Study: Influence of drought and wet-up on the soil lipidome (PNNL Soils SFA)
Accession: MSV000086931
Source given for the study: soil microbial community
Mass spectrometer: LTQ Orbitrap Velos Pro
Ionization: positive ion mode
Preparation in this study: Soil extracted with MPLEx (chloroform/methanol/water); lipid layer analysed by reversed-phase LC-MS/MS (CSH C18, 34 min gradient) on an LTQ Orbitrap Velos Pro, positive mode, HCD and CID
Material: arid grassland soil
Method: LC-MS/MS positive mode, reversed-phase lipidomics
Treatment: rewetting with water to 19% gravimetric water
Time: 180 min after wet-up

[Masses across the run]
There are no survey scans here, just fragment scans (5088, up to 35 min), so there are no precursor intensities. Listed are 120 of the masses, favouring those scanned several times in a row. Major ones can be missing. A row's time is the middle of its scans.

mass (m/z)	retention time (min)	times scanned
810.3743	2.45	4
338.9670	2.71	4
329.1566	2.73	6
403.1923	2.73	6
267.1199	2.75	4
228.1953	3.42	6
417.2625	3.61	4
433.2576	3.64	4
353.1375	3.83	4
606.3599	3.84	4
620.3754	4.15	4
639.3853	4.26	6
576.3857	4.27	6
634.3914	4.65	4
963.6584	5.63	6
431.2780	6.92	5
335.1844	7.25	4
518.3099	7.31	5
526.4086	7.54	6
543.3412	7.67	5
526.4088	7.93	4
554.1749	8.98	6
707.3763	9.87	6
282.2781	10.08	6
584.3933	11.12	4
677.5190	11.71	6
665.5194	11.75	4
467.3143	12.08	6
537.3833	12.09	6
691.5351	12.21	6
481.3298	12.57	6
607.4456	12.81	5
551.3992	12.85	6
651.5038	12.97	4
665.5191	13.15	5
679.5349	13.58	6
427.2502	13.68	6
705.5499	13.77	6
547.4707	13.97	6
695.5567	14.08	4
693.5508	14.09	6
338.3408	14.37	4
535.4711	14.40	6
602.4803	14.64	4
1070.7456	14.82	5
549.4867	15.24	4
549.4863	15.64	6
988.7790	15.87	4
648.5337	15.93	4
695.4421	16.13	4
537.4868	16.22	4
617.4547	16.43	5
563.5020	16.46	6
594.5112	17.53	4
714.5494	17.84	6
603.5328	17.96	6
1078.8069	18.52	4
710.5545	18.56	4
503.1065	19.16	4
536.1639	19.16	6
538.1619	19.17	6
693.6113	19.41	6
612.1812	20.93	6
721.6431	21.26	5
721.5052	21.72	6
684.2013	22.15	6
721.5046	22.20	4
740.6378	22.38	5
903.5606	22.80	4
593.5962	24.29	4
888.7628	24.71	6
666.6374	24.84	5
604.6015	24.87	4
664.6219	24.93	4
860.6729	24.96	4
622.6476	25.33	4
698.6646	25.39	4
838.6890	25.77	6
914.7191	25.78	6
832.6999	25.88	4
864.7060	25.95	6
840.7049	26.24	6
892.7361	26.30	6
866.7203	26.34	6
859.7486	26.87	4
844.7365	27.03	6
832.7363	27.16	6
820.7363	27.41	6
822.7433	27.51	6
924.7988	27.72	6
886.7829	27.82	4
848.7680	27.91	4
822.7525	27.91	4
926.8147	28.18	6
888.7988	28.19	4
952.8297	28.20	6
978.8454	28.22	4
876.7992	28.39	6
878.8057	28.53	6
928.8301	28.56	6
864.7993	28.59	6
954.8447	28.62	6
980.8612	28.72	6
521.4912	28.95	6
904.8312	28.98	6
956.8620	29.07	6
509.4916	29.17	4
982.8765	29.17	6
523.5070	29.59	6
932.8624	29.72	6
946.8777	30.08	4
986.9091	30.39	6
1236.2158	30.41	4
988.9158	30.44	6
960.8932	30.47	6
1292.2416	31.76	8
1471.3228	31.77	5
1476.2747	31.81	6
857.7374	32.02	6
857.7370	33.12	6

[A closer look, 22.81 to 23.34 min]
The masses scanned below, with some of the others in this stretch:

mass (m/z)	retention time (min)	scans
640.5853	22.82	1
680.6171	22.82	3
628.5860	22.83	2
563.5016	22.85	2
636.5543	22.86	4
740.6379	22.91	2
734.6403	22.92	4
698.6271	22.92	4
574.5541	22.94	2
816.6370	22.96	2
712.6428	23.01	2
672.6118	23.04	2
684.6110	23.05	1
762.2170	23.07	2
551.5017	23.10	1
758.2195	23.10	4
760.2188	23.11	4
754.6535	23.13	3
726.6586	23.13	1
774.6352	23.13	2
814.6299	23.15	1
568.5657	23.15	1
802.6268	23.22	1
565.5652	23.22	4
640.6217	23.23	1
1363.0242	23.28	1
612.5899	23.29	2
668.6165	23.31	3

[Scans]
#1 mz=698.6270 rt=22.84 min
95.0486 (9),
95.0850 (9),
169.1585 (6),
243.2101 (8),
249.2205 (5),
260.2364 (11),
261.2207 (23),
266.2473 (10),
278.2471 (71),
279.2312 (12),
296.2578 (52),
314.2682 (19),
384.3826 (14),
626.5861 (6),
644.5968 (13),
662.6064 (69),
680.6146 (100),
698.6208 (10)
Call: Likely formula C42H83NO6 ([M+H]+, ion C42H84NO6+). Estimated probability 0.99.
Peak assignments:
  95.0486 C6H7O+
  95.0850 C7H11+
  169.1585 C11H21O+
  243.2101 C18H27+
  249.2205 C17H29O+
  260.2364 C18H30N+
  261.2207 C18H29O+
  266.2473 C17H32NO+
  278.2471 C18H32NO+
  279.2312 C18H31O2+
  296.2578 C18H34NO2+
  314.2682 C18H36NO3+
  384.3826 C24H50NO2+
  626.5861 C42H76NO2+
  644.5968 C42H78NO3+ (loss of 3 H2O)
  662.6064 C42H80NO4+ (loss of 2 H2O)
  680.6146 C42H82NO5+ (loss of H2O)
  698.6208 C42H84NO6+ (precursor)

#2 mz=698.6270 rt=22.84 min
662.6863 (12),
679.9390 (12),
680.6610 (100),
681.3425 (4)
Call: Ion formula C42H84NO6+; adduct and structure open. This scan alone may not settle the call. Much of the strong signal is not assigned to this ion.

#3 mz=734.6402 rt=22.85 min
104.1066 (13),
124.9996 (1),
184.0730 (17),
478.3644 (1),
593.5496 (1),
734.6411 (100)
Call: Tentatively the lipid PC O-34:0 (C42H88NO6P, [M+H]+). Estimated probability 0.57.
Peak assignments:
  104.1066 C5H14NO+
  184.0730 C5H15NO4P+
  734.6411 C42H89NO6P+ (precursor)

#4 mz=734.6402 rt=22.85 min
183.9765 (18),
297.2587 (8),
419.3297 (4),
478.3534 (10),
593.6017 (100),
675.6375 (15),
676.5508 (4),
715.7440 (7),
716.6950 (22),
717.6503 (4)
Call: Tentatively the lipid PC O-34:0 (C42H88NO6P, [M+H]+). This scan alone may not settle the call. Estimated probability 0.53.
Peak assignments:
  675.6375 C41H88O4P+ (loss of CHNO2)

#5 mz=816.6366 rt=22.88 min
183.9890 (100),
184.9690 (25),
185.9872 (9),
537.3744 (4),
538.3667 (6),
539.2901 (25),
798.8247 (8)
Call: Best ion formula, uncertain: C46H89NO8P+. What was isolated is the M+2 isotope of that ion.

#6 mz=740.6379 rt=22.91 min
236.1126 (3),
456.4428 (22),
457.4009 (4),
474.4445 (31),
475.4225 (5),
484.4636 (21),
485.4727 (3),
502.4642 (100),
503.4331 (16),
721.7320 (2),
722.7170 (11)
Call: Ion formula C44H86NO7+; adduct and structure open. This scan alone may not settle the call.

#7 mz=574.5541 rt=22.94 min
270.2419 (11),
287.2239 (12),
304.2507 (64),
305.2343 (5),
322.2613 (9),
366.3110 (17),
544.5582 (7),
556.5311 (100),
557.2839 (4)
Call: Ion formula C38H72NO2+; adduct and structure open. This scan alone may not settle the call. Much of the strong signal is not assigned to this ion.

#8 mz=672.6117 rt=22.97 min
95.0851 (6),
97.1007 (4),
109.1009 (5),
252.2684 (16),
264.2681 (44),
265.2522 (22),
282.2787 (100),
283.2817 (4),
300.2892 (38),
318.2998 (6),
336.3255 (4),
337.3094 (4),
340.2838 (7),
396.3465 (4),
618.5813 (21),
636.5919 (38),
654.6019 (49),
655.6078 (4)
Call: Tentatively the lipid Cer 40:0;O5 (C40H81NO6, [M+H]+). Estimated probability 0.68.
Peak assignments:
  95.0851 C7H11+
  109.1009 C8H13+
  252.2684 C17H34N+
  264.2681 C18H34N+
  265.2522 C18H33O+
  282.2787 C18H36NO+
  300.2892 C18H38NO2+
  318.2998 C18H40NO3+
  336.3255 C22H42NO+
  340.2838 C20H38NO3+
  618.5813 C40H76NO3+ (loss of 3 H2O)
  636.5919 C40H78NO4+ (loss of 2 H2O)
  654.6019 C40H80NO5+ (loss of H2O)

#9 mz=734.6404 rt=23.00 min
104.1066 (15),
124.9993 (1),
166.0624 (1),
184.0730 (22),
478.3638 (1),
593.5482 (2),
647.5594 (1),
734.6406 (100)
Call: Tentatively the lipid PC O-34:0 (C42H88NO6P, [M+H]+). Estimated probability 0.57.
Peak assignments:
  104.1066 C5H14NO+
  184.0730 C5H15NO4P+
  734.6406 C42H89NO6P+ (precursor)

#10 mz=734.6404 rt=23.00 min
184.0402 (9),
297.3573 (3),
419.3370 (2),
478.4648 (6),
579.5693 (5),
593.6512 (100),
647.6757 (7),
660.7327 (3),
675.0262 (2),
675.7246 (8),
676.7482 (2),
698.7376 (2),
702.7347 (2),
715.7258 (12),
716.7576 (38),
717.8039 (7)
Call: Best ion formula, uncertain: C42H89NO6P+. This scan alone may not settle the call.

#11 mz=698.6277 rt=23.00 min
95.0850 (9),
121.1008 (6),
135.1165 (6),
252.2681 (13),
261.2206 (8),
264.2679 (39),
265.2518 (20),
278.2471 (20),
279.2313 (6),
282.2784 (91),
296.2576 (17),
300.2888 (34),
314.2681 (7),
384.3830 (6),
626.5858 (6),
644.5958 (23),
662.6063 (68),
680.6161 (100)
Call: Likely formula C42H83NO6 ([M+H]+, ion C42H84NO6+). Estimated probability 0.96.
Peak assignments:
  95.0850 C7H11+
  121.1008 C9H13+
  135.1165 C10H15+
  252.2681 C17H34N+
  261.2206 C18H29O+
  264.2679 C18H34N+
  265.2518 C18H33O+
  278.2471 C18H32NO+
  279.2313 C18H31O2+
  282.2784 C18H36NO+
  296.2576 C18H34NO2+
  300.2888 C18H38NO2+
  314.2681 C18H36NO3+
  384.3830 C24H50NO2+
  626.5858 C42H76NO2+
  644.5958 C42H78NO3+ (loss of 3 H2O)
  662.6063 C42H80NO4+ (loss of 2 H2O)
  680.6161 C42H82NO5+ (loss of H2O)

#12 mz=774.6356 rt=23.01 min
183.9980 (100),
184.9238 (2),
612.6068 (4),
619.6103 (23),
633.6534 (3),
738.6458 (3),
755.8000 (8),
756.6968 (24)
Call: Best ion formula, uncertain: C44H89NO7P+. This scan alone may not settle the call. Much of the strong signal is not assigned to this ion.

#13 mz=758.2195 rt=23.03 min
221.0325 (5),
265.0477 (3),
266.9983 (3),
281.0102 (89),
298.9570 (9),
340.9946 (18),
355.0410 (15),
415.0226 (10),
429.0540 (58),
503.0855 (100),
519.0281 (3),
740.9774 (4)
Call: Likely siloxane background ion. This scan alone may not settle the call. Estimated probability 0.93.

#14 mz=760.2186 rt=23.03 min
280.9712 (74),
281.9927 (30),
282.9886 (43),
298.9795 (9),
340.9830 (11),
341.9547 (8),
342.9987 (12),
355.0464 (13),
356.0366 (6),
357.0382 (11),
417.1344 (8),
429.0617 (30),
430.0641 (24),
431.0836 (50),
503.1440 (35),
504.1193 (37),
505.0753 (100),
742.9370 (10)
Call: Likely siloxane background ion. This scan alone may not settle the call. Estimated probability 0.93.

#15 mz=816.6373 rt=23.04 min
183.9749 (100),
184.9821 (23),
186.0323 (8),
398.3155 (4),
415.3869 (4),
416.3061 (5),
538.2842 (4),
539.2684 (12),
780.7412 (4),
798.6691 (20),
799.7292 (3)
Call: Best ion formula, uncertain: C46H89NO8P+. What was isolated is the M+2 isotope of that ion.

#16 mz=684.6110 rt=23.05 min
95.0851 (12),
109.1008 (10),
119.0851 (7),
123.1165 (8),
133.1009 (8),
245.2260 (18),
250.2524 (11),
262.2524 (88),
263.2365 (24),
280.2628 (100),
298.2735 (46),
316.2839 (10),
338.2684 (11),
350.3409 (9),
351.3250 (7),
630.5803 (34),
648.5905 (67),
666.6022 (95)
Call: Tentatively the lipid Cer 41:1;O5 (C41H81NO6, [M+H]+). Estimated probability 0.86.
Peak assignments:
  95.0851 C7H11+
  109.1008 C8H13+
  119.0851 C9H11+
  123.1165 C9H15+
  133.1009 C10H13+
  245.2260 C18H29+
  250.2524 C17H32N+
  262.2524 C18H32N+
  263.2365 C18H31O+
  280.2628 C18H34NO+
  298.2735 C18H36NO2+
  316.2839 C18H38NO3+
  338.2684 C20H36NO3+
  350.3409 C23H44NO+
  351.3250 C23H43O2+
  630.5803 C41H76NO3+ (loss of 3 H2O)
  648.5905 C41H78NO4+ (loss of 2 H2O)
  666.6022 C41H80NO5+ (loss of H2O)

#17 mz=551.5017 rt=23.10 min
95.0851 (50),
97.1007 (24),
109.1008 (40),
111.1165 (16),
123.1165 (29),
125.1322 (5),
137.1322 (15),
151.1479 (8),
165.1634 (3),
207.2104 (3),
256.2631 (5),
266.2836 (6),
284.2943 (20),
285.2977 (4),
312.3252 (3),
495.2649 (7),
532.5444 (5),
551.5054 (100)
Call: Tentative formulas, best first: C35H67O4+ 0.73. If C35H67O4+: peaks explained: 207.2104 C15H27+, 165.1634 C12H21+, 151.1479 C11H19+, 137.1322 C10H17+, 125.1322 C9H17+, 123.1165 C9H15+, 111.1165 C8H15+, 109.1008 C8H13+, 97.1007 C7H13+, 95.0851 C7H11+. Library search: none.

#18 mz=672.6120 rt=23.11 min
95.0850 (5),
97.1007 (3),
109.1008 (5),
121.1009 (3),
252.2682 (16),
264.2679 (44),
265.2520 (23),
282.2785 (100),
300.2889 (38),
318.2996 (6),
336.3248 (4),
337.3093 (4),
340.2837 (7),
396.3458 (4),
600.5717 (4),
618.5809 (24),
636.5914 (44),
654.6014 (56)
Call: Tentatively the lipid Cer 40:0;O5 (C40H81NO6, [M+H]+). Estimated probability 0.68.
Peak assignments:
  95.0850 C7H11+
  109.1008 C8H13+
  252.2682 C17H34N+
  264.2679 C18H34N+
  265.2520 C18H33O+
  282.2785 C18H36NO+
  300.2889 C18H38NO2+
  318.2996 C18H40NO3+
  336.3248 C22H42NO+
  337.3093 C22H41O2+
  340.2837 C20H38NO3+
  600.5717 C40H74NO2+
  618.5809 C40H76NO3+ (loss of 3 H2O)
  636.5914 C40H78NO4+ (loss of 2 H2O)
  654.6014 C40H80NO5+ (loss of H2O)

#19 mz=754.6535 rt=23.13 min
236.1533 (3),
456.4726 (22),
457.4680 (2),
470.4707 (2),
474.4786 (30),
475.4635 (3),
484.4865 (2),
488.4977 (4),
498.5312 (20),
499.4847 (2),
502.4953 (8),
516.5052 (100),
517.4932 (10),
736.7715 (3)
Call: Ion formula C45H88NO7+; adduct and structure open. This scan alone may not settle the call.

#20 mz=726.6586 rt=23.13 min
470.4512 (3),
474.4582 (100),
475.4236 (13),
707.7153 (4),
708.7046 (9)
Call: Ion formula C44H88NO6+; adduct and structure open. This scan alone may not settle the call. Much of the strong signal is not assigned to this ion.

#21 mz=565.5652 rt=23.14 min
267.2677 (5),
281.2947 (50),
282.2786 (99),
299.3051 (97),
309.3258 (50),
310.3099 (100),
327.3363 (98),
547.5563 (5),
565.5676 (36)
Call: [M+H]+ of C36H72N2O2; probably N-[2-(hexadecanoylamino)ethyl]octadecanamide, CCCCCCCCCCCCCCCCCC(=O)NCCNC(=O)CCCCCCCCCCCCCCC or a near isomer. Estimated probability 0.73.
Peak assignments:
  267.2677 C18H35O+
  281.2947 C18H37N2+
  282.2786 C18H36NO+
  299.3051 C18H39N2O+
  309.3258 C20H41N2+
  310.3099 C20H40NO+
  327.3363 C20H43N2O+
  547.5563 C36H71N2O+ (loss of H2O)
  565.5676 C36H73N2O2+ (precursor)

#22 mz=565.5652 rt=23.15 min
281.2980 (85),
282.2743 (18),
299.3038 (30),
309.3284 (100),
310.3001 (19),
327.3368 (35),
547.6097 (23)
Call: Best ion formula, uncertain: C36H73N2O2+. This scan alone may not settle the call.

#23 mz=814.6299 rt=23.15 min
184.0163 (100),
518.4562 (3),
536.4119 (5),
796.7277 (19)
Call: Best ion formula, uncertain: C46H89NO8P+. Estimated probability 0.51.
Peak assignments:
  184.0163 C7H7NO3P+

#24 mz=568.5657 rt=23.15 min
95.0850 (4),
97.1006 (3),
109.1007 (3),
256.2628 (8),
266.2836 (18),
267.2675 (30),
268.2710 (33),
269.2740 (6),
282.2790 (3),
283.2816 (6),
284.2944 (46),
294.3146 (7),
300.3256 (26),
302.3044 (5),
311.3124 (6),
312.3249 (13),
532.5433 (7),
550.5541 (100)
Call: Probably Cer 36:0;O2, C36H73NO3, as [M+H]+. Estimated probability 0.88.
Peak assignments:
  256.2628 C16H34NO+
  266.2836 C18H36N+
  267.2675 C18H35O+
  284.2944 C18H38NO+
  294.3146 C20H40N+
  300.3256 C19H42NO+
  302.3044 C18H40NO2+
  312.3249 C20H42NO+
  532.5433 C36H70NO+ (loss of 2 H2O)
  550.5541 C36H72NO2+ (loss of H2O)

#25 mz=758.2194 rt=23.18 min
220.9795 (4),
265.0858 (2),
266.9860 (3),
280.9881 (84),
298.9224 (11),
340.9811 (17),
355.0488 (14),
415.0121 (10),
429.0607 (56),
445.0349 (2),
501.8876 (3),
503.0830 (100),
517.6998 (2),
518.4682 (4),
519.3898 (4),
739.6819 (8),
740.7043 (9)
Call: Likely siloxane background ion. This scan alone may not settle the call. Estimated probability 0.93.

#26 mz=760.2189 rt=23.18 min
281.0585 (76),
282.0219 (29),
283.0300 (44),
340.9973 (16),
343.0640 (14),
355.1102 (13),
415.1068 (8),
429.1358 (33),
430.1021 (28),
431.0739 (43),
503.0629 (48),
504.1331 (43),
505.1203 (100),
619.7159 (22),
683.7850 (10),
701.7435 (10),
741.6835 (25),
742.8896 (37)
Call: Likely siloxane background ion. This scan alone may not settle the call. Estimated probability 0.93.

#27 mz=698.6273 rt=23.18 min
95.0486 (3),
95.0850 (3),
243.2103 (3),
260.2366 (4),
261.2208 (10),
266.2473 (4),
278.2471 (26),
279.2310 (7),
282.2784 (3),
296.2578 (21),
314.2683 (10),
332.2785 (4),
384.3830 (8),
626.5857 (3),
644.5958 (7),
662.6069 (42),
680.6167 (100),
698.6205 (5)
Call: Likely formula C42H83NO6 ([M+H]+, ion C42H84NO6+). Estimated probability 0.99.
Peak assignments:
  261.2208 C18H29O+
  278.2471 C18H32NO+
  279.2310 C18H31O2+
  296.2578 C18H34NO2+
  314.2683 C18H36NO3+
  384.3830 C24H50NO2+
  644.5958 C42H78NO3+ (loss of 3 H2O)
  662.6069 C42H80NO4+ (loss of 2 H2O)
  680.6167 C42H82NO5+ (loss of H2O)
  698.6205 C42H84NO6+ (precursor)

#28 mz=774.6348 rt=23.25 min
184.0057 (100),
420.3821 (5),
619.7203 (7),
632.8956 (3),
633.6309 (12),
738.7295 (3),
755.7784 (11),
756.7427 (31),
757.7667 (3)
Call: Best ion formula, uncertain: C44H89NO7P+. This scan alone may not settle the call.

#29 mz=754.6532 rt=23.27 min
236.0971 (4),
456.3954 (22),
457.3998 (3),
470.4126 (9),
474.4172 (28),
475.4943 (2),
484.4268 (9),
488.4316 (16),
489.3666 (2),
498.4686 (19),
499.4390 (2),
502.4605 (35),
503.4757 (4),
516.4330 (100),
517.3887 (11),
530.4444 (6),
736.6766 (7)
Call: Ion formula C45H88NO7+; adduct and structure open. This scan alone may not settle the call.

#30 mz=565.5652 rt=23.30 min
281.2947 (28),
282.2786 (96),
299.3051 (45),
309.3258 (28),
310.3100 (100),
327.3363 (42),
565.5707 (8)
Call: [M+H]+ of C36H72N2O2; probably N-[2-(hexadecanoylamino)ethyl]octadecanamide, CCCCCCCCCCCCCCCCCC(=O)NCCNC(=O)CCCCCCCCCCCCCCC or a near isomer. Estimated probability 0.73.
Peak assignments:
  281.2947 C18H37N2+
  282.2786 C18H36NO+
  299.3051 C18H39N2O+
  309.3258 C20H41N2+
  310.3100 C20H40NO+
  327.3363 C20H43N2O+
  565.5707 C36H73N2O2+ (precursor)

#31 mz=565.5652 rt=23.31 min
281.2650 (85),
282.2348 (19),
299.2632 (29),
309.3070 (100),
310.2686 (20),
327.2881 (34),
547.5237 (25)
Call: Ion formula C36H73N2O2+; adduct and structure open. This scan alone may not settle the call. Much of the strong signal is not assigned to this ion.

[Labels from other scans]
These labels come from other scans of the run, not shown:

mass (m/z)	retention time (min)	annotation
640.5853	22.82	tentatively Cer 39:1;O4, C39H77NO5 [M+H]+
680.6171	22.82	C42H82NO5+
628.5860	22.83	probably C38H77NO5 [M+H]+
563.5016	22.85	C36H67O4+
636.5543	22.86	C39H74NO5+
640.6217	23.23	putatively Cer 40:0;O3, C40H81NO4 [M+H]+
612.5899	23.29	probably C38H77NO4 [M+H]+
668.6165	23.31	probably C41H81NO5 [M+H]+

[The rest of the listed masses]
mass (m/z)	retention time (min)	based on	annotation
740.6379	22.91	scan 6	probably C44H86NO7+
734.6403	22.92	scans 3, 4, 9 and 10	tentatively PC O-34:0, C42H88NO6P [M+H]+
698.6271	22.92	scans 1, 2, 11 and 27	probably C42H83NO6 [M+H]+
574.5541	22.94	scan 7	probably C38H72NO2+ (the spectrum may be mixed)
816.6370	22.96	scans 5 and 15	perhaps an isotope peak of C46H89NO8P+
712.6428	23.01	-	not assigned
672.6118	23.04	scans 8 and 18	tentatively Cer 40:0;O5, C40H81NO6 [M+H]+
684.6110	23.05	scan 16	tentatively Cer 41:1;O5, C41H81NO6 [M+H]+
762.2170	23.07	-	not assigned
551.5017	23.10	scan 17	not assigned
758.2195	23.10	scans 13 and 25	probably a siloxane background ion
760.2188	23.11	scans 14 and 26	probably a siloxane background ion
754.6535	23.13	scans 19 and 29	probably C45H88NO7+
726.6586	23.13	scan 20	probably C44H88NO6+ (the spectrum may be mixed)
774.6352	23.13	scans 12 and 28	tentatively C44H89NO7P+ (the spectrum may be mixed)
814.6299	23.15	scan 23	tentatively C46H89NO8P+
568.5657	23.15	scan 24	likely Cer 36:0;O2, C36H73NO3 [M+H]+
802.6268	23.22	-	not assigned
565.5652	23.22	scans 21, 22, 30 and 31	likely N-[2-(hexadecanoylamino)ethyl]octadecanamide or an isomer, C36H72N2O2 [M+H]+, usually a lab contaminant
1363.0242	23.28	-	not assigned